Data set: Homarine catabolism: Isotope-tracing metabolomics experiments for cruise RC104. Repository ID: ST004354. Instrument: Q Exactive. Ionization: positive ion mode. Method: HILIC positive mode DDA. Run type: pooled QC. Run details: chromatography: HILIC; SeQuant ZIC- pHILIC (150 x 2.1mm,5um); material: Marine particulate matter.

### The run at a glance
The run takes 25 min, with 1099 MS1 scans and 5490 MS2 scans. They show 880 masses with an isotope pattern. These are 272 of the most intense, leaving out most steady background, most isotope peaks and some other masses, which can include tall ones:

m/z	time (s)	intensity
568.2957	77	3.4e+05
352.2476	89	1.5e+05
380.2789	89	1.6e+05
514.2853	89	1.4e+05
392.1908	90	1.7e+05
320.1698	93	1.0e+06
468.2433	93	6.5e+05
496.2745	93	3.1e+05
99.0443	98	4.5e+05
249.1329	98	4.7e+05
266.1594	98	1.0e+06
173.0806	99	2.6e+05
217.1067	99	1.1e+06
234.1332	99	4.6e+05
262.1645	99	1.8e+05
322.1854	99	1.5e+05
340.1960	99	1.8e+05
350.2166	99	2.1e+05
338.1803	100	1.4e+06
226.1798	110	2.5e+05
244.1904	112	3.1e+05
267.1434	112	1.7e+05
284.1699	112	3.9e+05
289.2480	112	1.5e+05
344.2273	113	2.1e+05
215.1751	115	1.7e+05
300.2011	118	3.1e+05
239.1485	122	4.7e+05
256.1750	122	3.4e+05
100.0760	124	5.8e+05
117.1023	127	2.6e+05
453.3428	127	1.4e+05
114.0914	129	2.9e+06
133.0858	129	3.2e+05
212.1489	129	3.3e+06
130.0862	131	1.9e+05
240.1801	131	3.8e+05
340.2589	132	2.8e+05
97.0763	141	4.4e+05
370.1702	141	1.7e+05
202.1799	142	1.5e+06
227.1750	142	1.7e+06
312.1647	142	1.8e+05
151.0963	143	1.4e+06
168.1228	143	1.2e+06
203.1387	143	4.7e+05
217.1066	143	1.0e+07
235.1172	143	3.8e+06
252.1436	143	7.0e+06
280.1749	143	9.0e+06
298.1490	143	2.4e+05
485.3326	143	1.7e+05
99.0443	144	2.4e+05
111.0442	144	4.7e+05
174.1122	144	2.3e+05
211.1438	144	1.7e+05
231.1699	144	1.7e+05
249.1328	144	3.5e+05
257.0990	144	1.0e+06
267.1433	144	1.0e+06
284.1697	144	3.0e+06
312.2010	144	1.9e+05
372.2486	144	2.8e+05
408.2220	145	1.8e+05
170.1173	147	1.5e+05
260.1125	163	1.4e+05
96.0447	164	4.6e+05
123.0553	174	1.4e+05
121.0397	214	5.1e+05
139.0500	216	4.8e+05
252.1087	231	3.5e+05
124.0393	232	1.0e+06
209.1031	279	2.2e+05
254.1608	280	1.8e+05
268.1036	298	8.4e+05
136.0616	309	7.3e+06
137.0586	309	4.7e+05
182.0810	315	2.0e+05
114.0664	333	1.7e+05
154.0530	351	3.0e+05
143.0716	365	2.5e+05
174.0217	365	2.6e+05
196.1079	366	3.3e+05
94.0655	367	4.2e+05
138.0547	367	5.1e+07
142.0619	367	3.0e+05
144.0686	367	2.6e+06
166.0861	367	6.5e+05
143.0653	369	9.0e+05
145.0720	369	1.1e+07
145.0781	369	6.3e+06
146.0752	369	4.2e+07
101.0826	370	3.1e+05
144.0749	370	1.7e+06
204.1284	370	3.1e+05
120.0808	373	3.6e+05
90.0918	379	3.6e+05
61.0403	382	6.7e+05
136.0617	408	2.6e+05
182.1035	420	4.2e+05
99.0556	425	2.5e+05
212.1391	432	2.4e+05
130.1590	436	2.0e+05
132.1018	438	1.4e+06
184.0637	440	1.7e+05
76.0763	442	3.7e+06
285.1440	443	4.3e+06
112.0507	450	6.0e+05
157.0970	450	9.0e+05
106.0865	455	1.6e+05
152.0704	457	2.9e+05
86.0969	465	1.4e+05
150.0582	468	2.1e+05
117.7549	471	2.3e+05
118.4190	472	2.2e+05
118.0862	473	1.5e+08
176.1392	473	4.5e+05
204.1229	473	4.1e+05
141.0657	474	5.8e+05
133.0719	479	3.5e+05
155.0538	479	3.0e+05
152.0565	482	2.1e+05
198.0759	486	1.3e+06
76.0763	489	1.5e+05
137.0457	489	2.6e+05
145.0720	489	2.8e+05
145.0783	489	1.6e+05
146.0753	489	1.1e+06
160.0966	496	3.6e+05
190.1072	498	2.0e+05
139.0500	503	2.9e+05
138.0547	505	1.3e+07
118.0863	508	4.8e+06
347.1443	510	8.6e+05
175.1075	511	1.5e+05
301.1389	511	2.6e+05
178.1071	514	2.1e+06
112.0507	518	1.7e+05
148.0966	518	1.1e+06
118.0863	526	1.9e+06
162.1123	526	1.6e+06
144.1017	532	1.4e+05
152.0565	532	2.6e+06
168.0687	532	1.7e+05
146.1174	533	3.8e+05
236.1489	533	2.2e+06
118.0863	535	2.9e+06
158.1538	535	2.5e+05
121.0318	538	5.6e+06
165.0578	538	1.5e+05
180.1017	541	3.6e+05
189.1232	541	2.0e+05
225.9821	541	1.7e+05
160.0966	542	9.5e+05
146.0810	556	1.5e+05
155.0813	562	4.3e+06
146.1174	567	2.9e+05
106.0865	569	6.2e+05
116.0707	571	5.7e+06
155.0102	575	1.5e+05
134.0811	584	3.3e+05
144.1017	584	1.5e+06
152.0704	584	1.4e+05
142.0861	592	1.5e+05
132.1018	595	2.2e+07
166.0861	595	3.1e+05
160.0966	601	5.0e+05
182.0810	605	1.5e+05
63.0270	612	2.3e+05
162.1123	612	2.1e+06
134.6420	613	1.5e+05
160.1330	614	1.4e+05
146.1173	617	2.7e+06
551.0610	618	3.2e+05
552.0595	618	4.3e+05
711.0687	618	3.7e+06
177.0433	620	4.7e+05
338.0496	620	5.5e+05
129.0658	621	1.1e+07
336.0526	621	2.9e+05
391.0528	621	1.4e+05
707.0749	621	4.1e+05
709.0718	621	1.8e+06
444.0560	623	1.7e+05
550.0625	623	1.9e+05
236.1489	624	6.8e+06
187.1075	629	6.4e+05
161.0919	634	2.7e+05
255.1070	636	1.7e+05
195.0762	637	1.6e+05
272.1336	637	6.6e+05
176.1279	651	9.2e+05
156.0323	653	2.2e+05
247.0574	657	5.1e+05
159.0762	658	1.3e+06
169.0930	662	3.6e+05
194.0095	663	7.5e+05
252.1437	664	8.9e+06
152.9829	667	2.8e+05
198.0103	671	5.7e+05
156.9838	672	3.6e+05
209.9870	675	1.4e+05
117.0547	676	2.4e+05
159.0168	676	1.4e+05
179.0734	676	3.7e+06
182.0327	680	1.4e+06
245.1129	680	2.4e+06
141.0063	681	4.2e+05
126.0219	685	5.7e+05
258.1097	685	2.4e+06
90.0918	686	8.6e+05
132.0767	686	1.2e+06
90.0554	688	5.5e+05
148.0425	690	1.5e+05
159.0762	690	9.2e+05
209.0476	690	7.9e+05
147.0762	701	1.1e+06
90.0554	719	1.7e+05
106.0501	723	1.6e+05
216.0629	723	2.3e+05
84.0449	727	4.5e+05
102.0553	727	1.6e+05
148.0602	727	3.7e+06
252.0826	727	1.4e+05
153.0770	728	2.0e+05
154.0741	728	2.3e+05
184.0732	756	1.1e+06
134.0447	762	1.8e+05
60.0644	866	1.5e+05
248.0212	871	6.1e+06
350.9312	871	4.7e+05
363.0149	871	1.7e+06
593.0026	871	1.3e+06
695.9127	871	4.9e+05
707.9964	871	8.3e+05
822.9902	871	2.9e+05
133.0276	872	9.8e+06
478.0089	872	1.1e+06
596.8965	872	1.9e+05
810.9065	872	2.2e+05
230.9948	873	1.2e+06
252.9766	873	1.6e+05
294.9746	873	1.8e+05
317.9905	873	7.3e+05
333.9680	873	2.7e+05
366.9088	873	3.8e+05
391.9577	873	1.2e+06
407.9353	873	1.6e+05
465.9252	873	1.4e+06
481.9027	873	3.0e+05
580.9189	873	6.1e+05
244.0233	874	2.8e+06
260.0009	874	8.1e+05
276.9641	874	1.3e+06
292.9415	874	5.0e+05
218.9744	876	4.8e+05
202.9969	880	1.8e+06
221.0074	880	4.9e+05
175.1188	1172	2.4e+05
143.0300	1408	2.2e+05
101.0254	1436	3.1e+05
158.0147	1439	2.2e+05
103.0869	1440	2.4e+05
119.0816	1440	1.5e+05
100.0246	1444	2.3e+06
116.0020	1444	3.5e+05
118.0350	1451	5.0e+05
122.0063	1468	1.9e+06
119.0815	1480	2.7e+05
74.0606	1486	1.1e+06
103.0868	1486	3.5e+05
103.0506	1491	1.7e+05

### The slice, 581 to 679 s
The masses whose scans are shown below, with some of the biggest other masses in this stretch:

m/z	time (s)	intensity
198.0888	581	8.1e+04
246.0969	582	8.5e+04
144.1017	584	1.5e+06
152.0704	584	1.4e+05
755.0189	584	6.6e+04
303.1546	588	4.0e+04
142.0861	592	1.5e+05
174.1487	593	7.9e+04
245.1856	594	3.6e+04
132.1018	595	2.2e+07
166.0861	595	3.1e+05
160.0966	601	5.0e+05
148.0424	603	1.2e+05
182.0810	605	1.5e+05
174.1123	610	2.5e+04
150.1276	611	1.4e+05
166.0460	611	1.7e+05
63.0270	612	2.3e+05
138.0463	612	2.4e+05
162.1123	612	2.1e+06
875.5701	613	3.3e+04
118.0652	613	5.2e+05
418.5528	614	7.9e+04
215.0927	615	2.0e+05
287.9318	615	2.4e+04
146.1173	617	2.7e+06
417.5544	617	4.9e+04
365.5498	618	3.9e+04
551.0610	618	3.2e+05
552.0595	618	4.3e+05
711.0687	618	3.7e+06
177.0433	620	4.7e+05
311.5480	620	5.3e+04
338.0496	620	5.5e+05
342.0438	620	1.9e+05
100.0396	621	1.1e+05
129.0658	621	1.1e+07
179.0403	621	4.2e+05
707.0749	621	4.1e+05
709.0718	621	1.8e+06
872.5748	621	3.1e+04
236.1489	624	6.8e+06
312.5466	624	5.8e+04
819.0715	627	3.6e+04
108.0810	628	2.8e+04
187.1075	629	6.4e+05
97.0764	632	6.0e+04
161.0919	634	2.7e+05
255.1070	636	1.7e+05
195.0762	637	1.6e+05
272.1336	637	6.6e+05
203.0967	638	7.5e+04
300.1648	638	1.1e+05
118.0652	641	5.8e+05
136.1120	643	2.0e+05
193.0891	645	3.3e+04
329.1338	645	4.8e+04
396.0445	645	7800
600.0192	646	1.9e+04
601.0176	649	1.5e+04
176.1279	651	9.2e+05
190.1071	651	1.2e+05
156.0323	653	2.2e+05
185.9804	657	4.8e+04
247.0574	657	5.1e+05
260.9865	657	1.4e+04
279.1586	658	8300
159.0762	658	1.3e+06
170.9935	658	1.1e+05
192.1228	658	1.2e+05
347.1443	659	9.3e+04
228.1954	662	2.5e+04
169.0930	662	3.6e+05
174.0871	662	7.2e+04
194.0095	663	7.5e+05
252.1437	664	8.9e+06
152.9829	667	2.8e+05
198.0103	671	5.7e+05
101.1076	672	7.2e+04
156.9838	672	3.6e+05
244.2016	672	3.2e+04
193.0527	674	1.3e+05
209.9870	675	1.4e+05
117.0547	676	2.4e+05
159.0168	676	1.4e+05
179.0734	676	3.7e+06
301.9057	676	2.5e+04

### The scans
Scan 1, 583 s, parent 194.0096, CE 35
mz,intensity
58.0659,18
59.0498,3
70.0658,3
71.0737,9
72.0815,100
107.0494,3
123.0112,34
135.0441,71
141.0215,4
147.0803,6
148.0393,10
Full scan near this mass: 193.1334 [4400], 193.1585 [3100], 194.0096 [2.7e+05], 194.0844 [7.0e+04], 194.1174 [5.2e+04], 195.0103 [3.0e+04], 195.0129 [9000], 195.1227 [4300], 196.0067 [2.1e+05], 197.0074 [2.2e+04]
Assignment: No confident formula. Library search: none.

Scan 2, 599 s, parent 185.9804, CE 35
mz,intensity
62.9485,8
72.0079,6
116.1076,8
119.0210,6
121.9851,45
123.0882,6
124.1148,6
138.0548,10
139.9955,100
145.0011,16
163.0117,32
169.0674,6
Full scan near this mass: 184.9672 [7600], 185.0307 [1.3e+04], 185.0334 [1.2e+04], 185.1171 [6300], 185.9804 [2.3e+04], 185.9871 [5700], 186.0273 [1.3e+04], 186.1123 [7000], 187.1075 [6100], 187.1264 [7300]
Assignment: Low-mass fragments fit 72.0079 C2H2NO2+. No confident formula. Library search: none. The spectrum may be mixed.

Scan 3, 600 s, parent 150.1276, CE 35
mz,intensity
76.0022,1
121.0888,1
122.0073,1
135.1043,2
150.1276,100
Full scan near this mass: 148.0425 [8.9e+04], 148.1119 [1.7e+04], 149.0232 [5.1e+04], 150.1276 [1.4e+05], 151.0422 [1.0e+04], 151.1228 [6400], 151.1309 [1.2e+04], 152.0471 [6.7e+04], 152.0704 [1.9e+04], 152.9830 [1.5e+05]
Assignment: The ion is C10H16N+. Confidence 0.99.
Fragment ions: 121.0888 C8H11N+• | 135.1043 C9H13N+• | 150.1276 C10H16N+ precursor

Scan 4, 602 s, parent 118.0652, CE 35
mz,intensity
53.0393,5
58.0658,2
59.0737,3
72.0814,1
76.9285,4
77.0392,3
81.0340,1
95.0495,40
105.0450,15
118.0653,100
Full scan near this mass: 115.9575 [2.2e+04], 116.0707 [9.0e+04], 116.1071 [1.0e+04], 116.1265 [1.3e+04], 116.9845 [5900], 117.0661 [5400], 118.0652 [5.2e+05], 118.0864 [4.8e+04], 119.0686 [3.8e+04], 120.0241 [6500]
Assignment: Best ion formula, uncertain: C8H8N+.

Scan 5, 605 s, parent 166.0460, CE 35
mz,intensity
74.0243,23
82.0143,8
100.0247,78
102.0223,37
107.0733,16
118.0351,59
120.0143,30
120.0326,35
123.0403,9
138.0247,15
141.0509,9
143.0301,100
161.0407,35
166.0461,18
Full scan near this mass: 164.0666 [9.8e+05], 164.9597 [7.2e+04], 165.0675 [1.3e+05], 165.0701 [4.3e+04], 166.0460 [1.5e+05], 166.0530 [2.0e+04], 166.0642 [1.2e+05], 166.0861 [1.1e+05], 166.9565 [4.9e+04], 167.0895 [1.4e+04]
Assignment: Probably not a sample metabolite as such: magnesium adduct ion, MgC5H8N3O2+. Confidence 0.85. The spectrum may be mixed.

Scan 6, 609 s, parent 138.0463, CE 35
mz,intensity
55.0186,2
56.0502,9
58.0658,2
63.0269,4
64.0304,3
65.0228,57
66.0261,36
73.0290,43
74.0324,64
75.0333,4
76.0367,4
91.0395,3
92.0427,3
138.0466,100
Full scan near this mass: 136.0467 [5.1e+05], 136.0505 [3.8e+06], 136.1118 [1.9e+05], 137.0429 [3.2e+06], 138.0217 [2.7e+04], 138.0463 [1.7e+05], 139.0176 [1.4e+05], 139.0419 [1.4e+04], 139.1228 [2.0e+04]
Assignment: No confident formula. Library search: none.

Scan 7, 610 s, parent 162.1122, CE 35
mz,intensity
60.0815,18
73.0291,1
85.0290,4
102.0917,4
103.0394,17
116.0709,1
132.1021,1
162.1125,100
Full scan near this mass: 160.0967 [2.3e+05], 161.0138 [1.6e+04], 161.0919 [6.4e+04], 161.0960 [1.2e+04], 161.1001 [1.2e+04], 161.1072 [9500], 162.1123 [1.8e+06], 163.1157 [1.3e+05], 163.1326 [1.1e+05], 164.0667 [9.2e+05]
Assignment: The ion is C7H16NO3+. Confidence 1.00.
Fragment ions: 60.0815 C3H10N+ | 73.0291 C3H5O2+ (loss of C4H11NO) | 85.0290 C4H5O2+ | 102.0917 C5H12NO+ (loss of C2H4O2) | 103.0394 C4H7O3+ (loss of C3H9N) | 116.0709 C5H10NO2+ (loss of C2H6O) | 162.1125 C7H16NO3+ precursor

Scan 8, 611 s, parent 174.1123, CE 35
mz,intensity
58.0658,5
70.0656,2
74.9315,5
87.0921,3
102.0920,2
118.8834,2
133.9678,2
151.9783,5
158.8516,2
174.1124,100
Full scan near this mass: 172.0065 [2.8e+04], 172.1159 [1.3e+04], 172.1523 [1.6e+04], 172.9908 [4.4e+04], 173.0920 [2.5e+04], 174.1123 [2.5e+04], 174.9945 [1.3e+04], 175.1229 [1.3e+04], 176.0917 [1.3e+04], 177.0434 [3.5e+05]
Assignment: Best ion formula, uncertain: C8H16NO3+.

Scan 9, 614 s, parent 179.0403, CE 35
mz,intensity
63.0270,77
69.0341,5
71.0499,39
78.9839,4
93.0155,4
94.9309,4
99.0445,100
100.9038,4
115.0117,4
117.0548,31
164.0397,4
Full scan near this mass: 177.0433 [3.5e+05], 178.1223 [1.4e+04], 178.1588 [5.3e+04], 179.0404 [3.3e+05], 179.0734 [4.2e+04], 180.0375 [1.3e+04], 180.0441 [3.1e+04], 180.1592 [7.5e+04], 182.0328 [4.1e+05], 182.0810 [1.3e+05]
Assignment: No confident formula. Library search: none.

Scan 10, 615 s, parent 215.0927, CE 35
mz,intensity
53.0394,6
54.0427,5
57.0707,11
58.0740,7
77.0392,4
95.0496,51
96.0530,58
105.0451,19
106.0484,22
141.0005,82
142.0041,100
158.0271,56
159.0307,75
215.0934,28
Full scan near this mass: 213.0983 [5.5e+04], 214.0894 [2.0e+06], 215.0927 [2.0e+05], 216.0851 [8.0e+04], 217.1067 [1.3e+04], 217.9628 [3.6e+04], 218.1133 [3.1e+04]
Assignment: Precursor loses C4H8 to 159.0307. Low-mass fragments fit 105.0451 C6H5N2+, 95.0496 C6H7O+. No confident formula. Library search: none.

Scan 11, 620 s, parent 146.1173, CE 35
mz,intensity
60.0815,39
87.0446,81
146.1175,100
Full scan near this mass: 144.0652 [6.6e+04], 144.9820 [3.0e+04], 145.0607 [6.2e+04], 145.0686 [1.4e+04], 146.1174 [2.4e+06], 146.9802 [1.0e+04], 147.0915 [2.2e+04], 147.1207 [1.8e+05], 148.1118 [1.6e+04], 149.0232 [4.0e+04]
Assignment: The ion is C7H16NO2+. Confidence 1.00.
Fragment ions: 60.0815 C3H10N+ (loss of C4H6O2) | 87.0446 C4H7O2+ (loss of C3H9N) | 146.1175 C7H16NO2+ precursor
Candidates for C7H16NO2 [M]+, with the chance of each: Deoxycarnitine, C[N+](C)(C)CCCC(=O)O 41% | Acetylcholine, CC(=O)OCC[N+](C)(C)C 32% | other 27%

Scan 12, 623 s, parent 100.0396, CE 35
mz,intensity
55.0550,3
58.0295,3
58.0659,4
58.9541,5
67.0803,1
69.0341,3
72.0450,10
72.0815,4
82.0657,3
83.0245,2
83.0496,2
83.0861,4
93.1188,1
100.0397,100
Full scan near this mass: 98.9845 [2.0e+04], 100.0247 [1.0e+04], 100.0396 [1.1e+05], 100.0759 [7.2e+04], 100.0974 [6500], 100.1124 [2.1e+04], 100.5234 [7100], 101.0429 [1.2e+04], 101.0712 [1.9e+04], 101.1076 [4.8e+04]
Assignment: The ion is C4H6NO2+. Possibly formed in the source. The spectrum may be mixed.

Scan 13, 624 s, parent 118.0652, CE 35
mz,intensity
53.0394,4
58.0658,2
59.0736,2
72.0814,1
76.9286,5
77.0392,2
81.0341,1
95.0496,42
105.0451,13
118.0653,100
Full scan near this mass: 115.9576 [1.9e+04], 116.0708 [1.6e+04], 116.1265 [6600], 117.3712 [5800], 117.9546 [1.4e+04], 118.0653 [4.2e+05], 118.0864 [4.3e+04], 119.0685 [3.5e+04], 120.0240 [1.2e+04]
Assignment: Best ion formula, uncertain: C8H8N+.

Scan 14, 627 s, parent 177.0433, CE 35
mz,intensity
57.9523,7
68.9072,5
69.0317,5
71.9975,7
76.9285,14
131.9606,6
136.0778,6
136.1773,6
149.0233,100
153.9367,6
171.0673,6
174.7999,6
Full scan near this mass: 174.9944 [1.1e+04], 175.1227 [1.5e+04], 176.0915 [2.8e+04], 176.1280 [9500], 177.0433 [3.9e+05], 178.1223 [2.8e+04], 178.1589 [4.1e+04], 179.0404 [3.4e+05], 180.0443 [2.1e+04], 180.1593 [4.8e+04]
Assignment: Low-mass fragments fit 149.0233 C8H5O3+. No confident formula. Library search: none.

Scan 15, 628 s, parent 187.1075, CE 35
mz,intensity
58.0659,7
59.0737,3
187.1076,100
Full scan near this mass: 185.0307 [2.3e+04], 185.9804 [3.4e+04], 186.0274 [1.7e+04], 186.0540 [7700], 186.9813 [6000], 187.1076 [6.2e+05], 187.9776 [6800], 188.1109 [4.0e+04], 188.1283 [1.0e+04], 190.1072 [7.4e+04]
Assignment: Ion C8H15N2O3+, likely [M]+ of C8H15N2O3; structure open. Confidence 0.84.
Fragment ions: 58.0659 C3H8N+ | 187.1076 C8H15N2O3+ precursor
Candidates for C8H15N2O3 [M]+, with the chance of each: C[N+](C)(C)N1C(=O)CCC1C(=O)O (in silico) 17% | other 83%

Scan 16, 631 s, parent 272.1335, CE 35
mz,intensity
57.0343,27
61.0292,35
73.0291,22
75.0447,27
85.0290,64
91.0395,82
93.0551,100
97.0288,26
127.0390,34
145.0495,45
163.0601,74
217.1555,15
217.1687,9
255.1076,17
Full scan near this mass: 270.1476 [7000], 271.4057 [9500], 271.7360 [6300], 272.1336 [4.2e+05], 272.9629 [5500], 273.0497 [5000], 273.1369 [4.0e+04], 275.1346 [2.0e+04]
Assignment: [M+NH4]+ of C9H18O8; a weak lead is 2-(alpha-galactosyl)glycerol, OCC(CO)OC1OC(CO)C(O)C(O)C1O or something close to it. Confidence 0.62. Class: Glycerolipids.
Fragment ions: 57.0343 C3H5O+ | 61.0292 C2H5O2+ | 73.0291 C3H5O2+ | 75.0447 C3H7O2+ | 85.0290 C4H5O2+ | 91.0395 C3H7O3+ | 93.0551 C3H9O3+ | 97.0288 C5H5O2+ | 127.0390 C6H7O3+ | 145.0495 C6H9O4+ | 163.0601 C6H11O5+ | 255.1076 C9H19O8+ (loss of NH3)

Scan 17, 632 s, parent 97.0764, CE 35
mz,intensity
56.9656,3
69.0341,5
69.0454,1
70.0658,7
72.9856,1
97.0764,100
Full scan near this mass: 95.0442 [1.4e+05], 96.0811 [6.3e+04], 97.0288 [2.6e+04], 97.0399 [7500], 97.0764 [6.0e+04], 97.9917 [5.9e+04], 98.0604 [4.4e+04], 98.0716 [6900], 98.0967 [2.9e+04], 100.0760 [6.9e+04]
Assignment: Precursor loses HCN to 70.0658, C2H4 to 69.0454. Low-mass fragments fit 70.0658 C4H8N+, 69.0454 C3H5N2+. No confident formula. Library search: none.

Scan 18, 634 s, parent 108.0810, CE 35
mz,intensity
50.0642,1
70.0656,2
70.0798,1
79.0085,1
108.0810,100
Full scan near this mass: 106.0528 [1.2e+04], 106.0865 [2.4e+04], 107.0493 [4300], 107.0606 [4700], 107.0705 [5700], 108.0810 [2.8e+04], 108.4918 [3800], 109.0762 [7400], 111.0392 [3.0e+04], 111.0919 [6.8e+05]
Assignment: Best ion formula, uncertain: C7H10N+. This scan alone may not settle the call.

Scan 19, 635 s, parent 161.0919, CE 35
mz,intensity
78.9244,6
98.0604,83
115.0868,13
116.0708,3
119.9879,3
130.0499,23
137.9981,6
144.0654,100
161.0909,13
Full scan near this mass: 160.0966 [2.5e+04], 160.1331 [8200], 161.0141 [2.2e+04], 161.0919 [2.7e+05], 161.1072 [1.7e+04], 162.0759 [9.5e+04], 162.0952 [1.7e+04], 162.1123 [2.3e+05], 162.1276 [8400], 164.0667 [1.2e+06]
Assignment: Tentatively 5-amino-2-(methylamino)-5-oxopentanoic acid, CNC(CCC(N)=O)C(=O)O (C6H12N2O3, [M+H]+). Confidence 0.68. Class: Carboxylic acids and derivatives.
Fragment ions: 98.0604 C5H8NO+ (loss of CH5NO2) | 115.0868 C5H11N2O+ (loss of CH2O2) | 130.0499 C5H8NO3+ (loss of CH5N) | 144.0654 C6H10NO3+ (loss of NH3) | 161.0909 C6H13N2O3+ precursor
Candidates for C6H12N2O3 [M+H]+, with the chance of each: 5-amino-2-(methylamino)-5-oxopentanoic acid, CNC(CCC(N)=O)C(=O)O 68% | other 32%

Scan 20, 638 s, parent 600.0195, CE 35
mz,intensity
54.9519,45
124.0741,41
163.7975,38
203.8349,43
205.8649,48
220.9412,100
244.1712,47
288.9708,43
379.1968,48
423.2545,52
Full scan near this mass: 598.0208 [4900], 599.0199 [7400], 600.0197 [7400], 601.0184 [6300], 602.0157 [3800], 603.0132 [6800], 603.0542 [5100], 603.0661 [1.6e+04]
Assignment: Reads as inorganic or metal-containing ion. Confidence 0.65.

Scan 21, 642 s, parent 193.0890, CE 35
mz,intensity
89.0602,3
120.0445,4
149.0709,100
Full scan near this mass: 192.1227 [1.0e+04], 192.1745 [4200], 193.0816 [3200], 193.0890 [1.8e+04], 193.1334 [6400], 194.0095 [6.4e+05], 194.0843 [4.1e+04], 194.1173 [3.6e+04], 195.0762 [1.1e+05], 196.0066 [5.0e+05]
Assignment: The ion is C8H17O3S+. This scan alone may not settle the call. Much of the strong signal is not assigned to this ion.

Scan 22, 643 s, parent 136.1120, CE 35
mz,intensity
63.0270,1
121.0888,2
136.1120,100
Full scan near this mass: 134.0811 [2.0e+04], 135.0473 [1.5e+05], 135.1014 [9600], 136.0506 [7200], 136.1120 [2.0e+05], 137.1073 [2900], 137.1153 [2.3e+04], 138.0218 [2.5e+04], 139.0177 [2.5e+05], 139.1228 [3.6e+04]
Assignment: The ion is C9H14N+. This scan alone may not settle the call. Confidence 0.98.
Fragment ions: 121.0888 C8H11N+• | 136.1120 C9H14N+ precursor

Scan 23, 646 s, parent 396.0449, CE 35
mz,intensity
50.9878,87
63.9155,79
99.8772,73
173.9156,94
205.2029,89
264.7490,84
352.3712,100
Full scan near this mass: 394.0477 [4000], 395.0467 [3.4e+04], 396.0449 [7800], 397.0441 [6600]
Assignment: Reads as inorganic or metal-containing ion. Confidence 0.65.

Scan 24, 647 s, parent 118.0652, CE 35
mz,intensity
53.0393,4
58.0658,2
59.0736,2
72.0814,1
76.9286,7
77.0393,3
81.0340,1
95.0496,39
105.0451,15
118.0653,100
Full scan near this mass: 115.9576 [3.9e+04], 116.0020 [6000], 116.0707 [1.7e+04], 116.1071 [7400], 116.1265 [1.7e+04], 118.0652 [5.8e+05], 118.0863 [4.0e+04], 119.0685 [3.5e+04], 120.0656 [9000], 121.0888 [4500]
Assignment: Best ion formula, uncertain: C8H8N+.

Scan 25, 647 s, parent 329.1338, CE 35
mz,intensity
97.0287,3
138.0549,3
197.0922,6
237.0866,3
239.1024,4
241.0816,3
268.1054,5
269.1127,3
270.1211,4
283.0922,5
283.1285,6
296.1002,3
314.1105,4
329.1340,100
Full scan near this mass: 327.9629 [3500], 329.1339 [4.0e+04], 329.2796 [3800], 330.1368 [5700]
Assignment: Tentatively CC=C(NC1=C(OC)C(=NCC(=O)O)CC(O)(CO)C1)C(=O)O (C14H20N2O7, [M+H]+). Confidence 0.57. Class: Carboxylic acids and derivatives.
Fragment ions: 97.0287 C5H5O2+ | 138.0549 C7H8NO2+ | 197.0922 C9H13N2O3+ | 237.0866 C11H13N2O4+ (loss of C3H8O3) | 239.1024 C11H15N2O4+ (loss of C3H6O3) | 241.0816 C10H13N2O5+ (loss of C4H8O2) | 268.1054 C12H16N2O5+• | 270.1211 C12H18N2O5+• | 283.0922 C12H15N2O6+ (loss of C2H6O) | 283.1285 C13H19N2O5+ (loss of CH2O2) | 296.1002 C13H16N2O6+• | 314.1105 C13H18N2O7+• | 329.1340 C14H21N2O7+ precursor
Candidates for C14H20N2O7 [M+H]+, with the chance of each: CC=C(NC1=C(OC)C(=NCC(=O)O)CC(O)(CO)C1)C(=O)O 57% | COC1=C(NCC(=O)O)CC(=CO)C=C1NC(C(=O)O)C(C)O 9% | other 34%

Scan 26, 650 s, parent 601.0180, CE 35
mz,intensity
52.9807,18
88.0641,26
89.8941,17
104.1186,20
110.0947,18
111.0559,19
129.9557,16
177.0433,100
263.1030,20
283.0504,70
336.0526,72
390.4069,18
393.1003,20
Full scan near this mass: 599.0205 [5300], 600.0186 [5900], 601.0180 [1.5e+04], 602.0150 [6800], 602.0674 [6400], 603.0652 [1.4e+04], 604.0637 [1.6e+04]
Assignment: Low-mass fragments fit 111.0559 C5H7N2O+, 104.1186 C4H14N3+. No confident formula. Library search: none.

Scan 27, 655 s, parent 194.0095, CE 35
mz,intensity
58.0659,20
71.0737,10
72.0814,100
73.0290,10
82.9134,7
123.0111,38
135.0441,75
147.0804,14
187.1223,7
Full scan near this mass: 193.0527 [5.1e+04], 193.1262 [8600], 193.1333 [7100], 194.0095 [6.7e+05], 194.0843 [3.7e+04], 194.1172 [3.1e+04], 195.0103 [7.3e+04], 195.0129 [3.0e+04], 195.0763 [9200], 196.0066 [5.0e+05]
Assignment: No confident formula. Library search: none.

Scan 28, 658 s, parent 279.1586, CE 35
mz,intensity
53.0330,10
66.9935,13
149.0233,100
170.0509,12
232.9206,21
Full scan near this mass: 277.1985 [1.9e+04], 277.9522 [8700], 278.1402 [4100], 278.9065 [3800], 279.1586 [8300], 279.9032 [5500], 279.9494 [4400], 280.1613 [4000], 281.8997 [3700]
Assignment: Low-mass fragments fit 149.0233 C8H5O3+. No confident formula. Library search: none.

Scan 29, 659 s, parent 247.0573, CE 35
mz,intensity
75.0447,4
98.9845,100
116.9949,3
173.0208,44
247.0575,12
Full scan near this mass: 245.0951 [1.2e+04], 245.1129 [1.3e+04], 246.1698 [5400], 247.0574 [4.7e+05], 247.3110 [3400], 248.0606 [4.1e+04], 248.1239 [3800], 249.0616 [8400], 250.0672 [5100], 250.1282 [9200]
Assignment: Likely glycero-3-phospho-(1'-glycerol), O=P(O)(OCC(O)CO)OCC(O)CO (C6H15O8P, [M+H]+). Confidence 0.72.
Fragment ions: 98.9845 H4O4P+ | 173.0208 C3H10O6P+ (loss of C3H6O2) | 247.0575 C6H16O8P+ precursor
Candidates for C6H15O8P [M+H]+, with the chance of each: glycero-3-phospho-(1'-glycerol), O=P(O)(OCC(O)CO)OCC(O)CO 72% | O=P(O)(OCC(O)CO)OC(CO)CO 4% | other 24%

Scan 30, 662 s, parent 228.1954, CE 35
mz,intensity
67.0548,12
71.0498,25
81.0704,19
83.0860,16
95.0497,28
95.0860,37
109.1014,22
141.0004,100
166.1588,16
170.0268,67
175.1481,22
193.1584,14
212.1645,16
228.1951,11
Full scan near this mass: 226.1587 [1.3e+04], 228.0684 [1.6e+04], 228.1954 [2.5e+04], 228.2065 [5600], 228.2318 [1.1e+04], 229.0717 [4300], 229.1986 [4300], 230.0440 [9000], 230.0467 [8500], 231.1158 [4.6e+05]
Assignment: Ion C13H26NO2+, likely [M+H]+ of C13H25NO2; structure open. Confidence 0.71. The spectrum may be mixed.
Fragment ions: 67.0548 C5H7+ | 71.0498 C4H7O+ | 81.0704 C6H9+ | 83.0860 C6H11+ | 95.0497 C6H7O+ | 95.0860 C7H11+ | 109.1014 C8H13+ | 166.1588 C11H20N+ (loss of C2H6O2) | 175.1481 C13H19+ (loss of 2 H2O + NH3) | 193.1584 C13H21O+ (loss of H2O + NH3) | 212.1645 C12H22NO2+ (loss of CH4) | 228.1951 C13H26NO2+ precursor
Candidates for C13H25NO2 [M+H]+, with the chance of each: 13-aminotridec-8-enoic acid, NCCCCC=CCCCCCCC(=O)O 33% | other 67%

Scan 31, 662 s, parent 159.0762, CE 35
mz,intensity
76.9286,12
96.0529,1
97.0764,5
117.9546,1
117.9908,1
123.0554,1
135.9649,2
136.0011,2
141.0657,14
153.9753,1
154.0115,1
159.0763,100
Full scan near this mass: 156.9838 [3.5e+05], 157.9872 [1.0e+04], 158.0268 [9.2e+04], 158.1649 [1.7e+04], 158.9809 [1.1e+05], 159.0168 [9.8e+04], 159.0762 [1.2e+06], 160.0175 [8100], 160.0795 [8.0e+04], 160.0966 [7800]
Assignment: Best ion formula, uncertain: C6H11N2O3+. Confidence 0.51.
Fragment ions: 97.0764 C5H9N2+ (loss of CH2O3) | 123.0554 C6H7N2O+ (loss of 2 H2O) | 141.0657 C6H9N2O2+ (loss of H2O) | 159.0763 C6H11N2O3+ precursor
Candidates for C6H10N2O3 [M+H]+, with the chance of each: 5-hydroxyectoine, CC1=NC(C(=O)O)C(O)CN1 18% | 3-hydroxy-5-imino-1-methylpyrrolidine-2-carboxylic acid, CN1C(=N)CC(O)C1C(=O)O 12% | other 70%

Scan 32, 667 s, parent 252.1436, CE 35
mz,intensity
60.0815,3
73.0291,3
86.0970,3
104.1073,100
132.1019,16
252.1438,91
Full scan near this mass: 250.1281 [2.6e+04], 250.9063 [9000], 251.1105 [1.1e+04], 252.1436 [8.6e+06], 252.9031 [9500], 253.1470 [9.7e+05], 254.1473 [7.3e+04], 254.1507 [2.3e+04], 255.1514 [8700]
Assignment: Best ion formula, uncertain: C10H22NO6+. Confidence 0.80.
Fragment ions: 104.1073 C5H14NO+ | 132.1019 C6H14NO2+ | 252.1438 C10H22NO6+ precursor

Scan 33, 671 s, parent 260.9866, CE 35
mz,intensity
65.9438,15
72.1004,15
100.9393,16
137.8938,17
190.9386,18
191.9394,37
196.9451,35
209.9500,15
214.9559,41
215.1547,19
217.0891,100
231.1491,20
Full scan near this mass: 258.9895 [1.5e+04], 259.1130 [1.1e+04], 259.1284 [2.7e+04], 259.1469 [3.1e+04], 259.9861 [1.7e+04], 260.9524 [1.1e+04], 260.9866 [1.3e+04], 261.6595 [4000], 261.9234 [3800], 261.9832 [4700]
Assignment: Reads as inorganic or metal-containing ion. Confidence 0.65.

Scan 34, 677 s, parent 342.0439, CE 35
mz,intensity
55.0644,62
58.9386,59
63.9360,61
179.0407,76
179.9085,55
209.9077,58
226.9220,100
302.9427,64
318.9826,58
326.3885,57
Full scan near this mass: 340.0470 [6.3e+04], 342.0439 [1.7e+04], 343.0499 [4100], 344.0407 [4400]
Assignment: Reads as inorganic or metal-containing ion. Confidence 0.65.

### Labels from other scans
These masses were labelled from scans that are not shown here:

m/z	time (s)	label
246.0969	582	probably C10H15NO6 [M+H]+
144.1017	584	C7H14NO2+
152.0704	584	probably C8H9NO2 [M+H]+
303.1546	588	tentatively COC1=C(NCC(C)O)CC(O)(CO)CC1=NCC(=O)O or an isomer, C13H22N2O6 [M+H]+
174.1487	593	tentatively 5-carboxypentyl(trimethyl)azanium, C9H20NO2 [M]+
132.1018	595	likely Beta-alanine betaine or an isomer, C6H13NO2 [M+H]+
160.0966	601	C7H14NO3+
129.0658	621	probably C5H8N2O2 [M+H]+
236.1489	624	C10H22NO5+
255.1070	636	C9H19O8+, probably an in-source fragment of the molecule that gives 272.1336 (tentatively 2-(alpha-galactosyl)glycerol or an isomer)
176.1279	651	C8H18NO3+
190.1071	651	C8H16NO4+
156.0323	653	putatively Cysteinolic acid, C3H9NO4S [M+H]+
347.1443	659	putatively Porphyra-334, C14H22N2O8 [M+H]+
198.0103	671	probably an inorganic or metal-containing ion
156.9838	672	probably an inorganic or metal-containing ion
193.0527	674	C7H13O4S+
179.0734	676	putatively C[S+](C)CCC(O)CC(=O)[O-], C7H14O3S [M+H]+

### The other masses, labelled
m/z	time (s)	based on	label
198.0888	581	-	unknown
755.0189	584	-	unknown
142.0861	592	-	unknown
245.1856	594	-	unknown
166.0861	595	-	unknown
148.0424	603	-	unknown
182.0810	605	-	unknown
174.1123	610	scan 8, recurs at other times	tentatively C8H16NO3+ (perhaps background, or a peak's tail)
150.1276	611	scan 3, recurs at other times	C10H16N+ (perhaps background, or a peak's tail)
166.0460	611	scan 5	probably a magnesium adduct ion
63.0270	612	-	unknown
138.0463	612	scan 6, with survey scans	probably an isotope peak of 135.0472
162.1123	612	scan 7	C7H16NO3+
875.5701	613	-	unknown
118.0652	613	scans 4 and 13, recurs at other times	tentatively C8H8N+ (perhaps background, or a peak's tail)
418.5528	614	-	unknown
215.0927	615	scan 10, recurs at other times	unknown (perhaps background, or a peak's tail)
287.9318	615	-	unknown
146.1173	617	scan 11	C7H16NO2+
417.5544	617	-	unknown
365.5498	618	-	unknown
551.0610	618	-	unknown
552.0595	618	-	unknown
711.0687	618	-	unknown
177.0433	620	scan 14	unknown
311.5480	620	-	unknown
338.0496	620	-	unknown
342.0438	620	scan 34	probably an inorganic or metal-containing ion
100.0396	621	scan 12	probably C4H6NO2+ (the spectrum may be mixed)
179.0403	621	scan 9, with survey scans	probably an isotope peak of 177.0433
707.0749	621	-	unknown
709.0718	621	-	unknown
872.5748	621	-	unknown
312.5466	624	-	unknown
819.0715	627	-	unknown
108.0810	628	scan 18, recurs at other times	tentatively C7H10N+ (perhaps background, or a peak's tail)
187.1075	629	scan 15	probably C8H15N2O3 [M]+
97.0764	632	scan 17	unknown
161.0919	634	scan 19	tentatively 5-amino-2-(methylamino)-5-oxopentanoic acid, C6H12N2O3 [M+H]+
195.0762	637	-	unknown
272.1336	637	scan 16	tentatively 2-(alpha-galactosyl)glycerol or an isomer, C9H18O8 [M+NH4]+
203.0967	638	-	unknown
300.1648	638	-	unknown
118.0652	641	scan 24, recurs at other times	tentatively C8H8N+ (perhaps background, or a peak's tail)
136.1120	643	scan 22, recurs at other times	probably C9H14N+ (perhaps background, or a peak's tail)
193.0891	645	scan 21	probably C8H17O3S+ (the spectrum may be mixed)
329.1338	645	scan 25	tentatively CC=C(NC1=C(OC)C(=NCC(=O)O)CC(O)(CO)C1)C(=O)O, C14H20N2O7 [M+H]+
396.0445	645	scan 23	probably an inorganic or metal-containing ion
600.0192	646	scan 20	probably an inorganic or metal-containing ion
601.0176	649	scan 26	unknown
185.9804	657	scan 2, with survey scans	probably an isotope peak of 183.9832
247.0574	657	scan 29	likely glycero-3-phospho-(1'-glycerol), C6H15O8P [M+H]+
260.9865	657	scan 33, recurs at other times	probably an inorganic or metal-containing ion (perhaps background, or a peak's tail)
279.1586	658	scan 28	unknown
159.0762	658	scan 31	tentatively C6H11N2O3+
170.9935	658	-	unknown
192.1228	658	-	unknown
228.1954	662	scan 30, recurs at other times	probably C13H25NO2 [M+H]+ (the spectrum may be mixed) (perhaps background, or a peak's tail)
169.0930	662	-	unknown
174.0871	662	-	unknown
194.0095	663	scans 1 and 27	unknown
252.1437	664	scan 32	tentatively C10H22NO6+
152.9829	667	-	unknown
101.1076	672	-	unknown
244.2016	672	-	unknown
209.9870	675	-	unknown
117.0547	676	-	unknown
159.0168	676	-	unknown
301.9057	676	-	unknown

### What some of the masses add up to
- At 637 s, 2 masses probably come from one molecule, tentatively 2-(alpha-galactosyl)glycerol or an isomer (C9H18O8): 272.1336 [M+NH4]+ and 255.1070 fragment.